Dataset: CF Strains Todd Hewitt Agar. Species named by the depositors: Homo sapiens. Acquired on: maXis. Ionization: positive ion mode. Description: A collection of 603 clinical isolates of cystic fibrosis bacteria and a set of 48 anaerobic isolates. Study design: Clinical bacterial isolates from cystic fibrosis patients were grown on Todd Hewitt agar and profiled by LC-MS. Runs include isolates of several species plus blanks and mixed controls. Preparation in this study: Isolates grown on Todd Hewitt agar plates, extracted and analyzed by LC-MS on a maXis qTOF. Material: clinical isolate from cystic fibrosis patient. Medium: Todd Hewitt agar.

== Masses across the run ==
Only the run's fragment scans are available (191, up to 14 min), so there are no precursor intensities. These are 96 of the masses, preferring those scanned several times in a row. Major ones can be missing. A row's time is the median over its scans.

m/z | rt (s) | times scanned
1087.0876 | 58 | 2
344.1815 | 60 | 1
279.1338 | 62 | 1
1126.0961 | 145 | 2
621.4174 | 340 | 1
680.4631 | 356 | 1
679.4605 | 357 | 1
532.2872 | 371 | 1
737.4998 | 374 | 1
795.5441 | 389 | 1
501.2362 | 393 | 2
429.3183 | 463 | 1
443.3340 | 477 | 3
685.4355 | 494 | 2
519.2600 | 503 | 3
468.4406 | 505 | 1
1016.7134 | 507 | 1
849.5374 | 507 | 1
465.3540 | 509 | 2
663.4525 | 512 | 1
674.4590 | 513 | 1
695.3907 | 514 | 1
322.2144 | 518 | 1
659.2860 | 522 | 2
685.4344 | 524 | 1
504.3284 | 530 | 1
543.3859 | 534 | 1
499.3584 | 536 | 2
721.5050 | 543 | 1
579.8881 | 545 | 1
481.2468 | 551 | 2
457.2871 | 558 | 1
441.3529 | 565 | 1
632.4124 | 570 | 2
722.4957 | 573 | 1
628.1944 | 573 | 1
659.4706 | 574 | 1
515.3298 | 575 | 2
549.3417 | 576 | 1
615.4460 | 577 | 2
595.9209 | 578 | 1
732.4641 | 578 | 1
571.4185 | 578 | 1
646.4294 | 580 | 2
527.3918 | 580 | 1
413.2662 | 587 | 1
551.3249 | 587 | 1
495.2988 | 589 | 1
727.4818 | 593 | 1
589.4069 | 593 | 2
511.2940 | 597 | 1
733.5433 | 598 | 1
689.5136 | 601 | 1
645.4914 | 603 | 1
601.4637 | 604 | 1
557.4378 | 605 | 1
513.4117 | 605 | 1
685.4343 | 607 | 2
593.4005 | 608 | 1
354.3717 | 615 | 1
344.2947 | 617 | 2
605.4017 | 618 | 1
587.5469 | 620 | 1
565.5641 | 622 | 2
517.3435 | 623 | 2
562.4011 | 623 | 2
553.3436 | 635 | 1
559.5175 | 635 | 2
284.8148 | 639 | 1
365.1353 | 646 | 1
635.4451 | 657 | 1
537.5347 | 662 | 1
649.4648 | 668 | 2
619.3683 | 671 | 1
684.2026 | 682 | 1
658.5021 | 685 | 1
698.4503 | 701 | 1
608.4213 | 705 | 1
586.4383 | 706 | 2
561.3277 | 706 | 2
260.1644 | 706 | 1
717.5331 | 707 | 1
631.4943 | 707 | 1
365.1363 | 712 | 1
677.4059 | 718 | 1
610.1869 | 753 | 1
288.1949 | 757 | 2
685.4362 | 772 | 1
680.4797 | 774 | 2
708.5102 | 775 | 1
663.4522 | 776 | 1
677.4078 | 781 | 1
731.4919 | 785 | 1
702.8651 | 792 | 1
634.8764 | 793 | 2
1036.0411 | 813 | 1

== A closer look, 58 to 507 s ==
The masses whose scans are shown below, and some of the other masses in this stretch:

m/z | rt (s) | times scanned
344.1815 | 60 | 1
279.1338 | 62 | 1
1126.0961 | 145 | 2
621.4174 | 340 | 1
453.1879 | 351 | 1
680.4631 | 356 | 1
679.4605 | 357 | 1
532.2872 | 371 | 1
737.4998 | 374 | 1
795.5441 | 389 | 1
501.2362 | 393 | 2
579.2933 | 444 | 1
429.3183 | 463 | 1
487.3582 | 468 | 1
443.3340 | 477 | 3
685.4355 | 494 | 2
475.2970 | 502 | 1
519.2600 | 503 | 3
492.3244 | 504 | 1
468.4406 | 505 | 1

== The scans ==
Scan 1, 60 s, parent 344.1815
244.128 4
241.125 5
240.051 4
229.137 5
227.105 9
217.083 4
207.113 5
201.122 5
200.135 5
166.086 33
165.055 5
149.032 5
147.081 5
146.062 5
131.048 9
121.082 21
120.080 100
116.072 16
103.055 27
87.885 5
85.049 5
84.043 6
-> Fragments with one fitting formula: 120.080 C8H10N+, 116.072 C5H10NO2+, 103.055 C8H7+. Commonly read as 120.080 (phenylalanine immonium), though other structures fit. Formula candidates: C15H26N3O6+, score 0.15.

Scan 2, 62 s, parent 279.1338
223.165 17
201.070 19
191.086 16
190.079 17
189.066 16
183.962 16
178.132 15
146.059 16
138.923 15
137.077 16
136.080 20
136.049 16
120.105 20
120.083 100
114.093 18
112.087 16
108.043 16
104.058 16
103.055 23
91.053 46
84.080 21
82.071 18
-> Fragments with one fitting formula: 103.055 C8H7+, 84.080 C5H10N+. Commonly read as 84.080 (lysine or pipecolate immonium), though other structures fit.

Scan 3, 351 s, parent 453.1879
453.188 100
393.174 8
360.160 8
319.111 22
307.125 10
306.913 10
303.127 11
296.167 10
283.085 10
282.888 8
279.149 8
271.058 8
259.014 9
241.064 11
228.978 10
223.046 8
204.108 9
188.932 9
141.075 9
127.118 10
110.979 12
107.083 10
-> Best ion formula, uncertain: C24H30NaO7+. Another ion of the same compound would help confirm this.

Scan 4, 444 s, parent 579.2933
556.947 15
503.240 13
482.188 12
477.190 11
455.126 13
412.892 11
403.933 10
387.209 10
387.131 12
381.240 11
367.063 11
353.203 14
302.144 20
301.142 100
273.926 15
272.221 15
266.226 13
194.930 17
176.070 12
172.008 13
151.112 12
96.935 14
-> Best ion formula, uncertain: C32H44NaO8+. A better scan would help confirm this. Much of the strong signal is not assigned to this ion.

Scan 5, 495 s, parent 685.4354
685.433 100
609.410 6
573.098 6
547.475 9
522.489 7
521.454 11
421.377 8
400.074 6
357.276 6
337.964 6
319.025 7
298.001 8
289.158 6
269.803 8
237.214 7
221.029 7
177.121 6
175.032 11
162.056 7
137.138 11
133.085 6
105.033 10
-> Ion formula C42H63NaO4P+; adduct and structure open. Another ion of the same compound would help confirm this.

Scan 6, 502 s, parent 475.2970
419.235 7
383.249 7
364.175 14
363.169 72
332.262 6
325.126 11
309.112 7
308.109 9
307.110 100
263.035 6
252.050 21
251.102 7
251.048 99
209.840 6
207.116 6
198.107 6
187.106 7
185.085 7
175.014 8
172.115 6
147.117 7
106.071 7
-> [M+H]+ of C28H43O4P; best candidate, uncertain: bis(2,4-ditert-butylphenyl) hydrogen phosphate, CC(C)(C)c1ccc(OP(=O)(O)Oc2ccc(C(C)(C)C)cc2C(C)(C)C)c(C(C)(C)C)c1. Confidence 0.66. Likely class: Organic phosphoric acids and derivatives.
Ranked candidates for C28H43O4P [M+H]+: bis(2,4-ditert-butylphenyl) hydrogen phosphate, CC(C)(C)c1ccc(OP(=O)(O)Oc2ccc(C(C)(C)C)cc2C(C)(C)C)c(C(C)(C)C)c1 (0.66); other (0.34)
Assigned peaks: 147.117 = C11H15+; 175.014 = C6H8O4P+; 207.116 = C16H15+; 307.110 = C16H20O4P+ (loss of C12H24); 363.169 = C20H28O4P+ (loss of C8H16); 419.235 = C24H36O4P+ (loss of C4H8)

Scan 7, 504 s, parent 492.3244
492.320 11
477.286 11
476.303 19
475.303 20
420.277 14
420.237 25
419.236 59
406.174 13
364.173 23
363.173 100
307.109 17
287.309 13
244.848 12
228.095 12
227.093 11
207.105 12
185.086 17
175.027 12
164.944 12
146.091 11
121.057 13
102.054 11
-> Appears at about the same time as scan 6, and the two masses fit one molecule, C28H43O4P, as [M+H]+ there and [M+NH4]+ here. Without that clue: Best ion formula, uncertain: C30H42N3O3+. A better scan would help confirm this.

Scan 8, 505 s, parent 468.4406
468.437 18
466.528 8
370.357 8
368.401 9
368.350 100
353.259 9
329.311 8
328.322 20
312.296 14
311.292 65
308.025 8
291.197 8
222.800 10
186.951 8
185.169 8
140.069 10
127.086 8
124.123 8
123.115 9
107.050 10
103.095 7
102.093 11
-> Best ion formula, uncertain: C29H58NO3+. Confidence 0.88.
Ranked candidates for C29H57NO3 [M+H]+: CCCCCCCCCCCCCCCCCC(=O)OCCN1C(C)(C)CC(O)CC1(C)C (0.18); other (0.82)
Assigned peaks: 107.050 = C7H7O+; 123.115 = C9H15+; 311.292 = C20H39O2+ (loss of C9H19NO); 328.322 = C20H42NO2+ (loss of C9H16O); 368.350 = C23H46NO2+ (loss of C6H12O); 468.437 = precursor

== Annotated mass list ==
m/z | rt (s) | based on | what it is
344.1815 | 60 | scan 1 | unknown
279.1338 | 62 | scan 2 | unknown
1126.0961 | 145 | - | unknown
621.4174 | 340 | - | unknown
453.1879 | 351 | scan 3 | tentatively C24H30NaO7+
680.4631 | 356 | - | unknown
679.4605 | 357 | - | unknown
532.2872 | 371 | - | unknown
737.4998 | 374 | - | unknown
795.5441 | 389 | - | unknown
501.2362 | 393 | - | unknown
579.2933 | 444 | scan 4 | tentatively C32H44NaO8+ (the spectrum may be mixed)
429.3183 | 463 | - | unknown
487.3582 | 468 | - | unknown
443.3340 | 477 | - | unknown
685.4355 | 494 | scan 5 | probably C42H63NaO4P+
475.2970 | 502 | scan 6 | tentatively bis(2,4-ditert-butylphenyl) hydrogen phosphate, C28H43O4P [M+H]+, usually a lab contaminant
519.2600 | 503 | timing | probably [M+2Na-H]+ of the molecule that gives 475.2970 (C28H43O4P), usually a lab contaminant
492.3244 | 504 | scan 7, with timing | tentatively C30H42N3O3+, though it may just be [M+NH4]+ of the molecule that gives 475.2970 (C28H43O4P), usually a lab contaminant
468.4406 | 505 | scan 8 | tentatively C29H58NO3+

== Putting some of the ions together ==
- At 502 s, 2 masses probably come from one molecule, tentatively bis(2,4-ditert-butylphenyl) hydrogen phosphate (C28H43O4P), usually a lab contaminant: 475.2970 [M+H]+ and 519.2600 [M+2Na-H]+.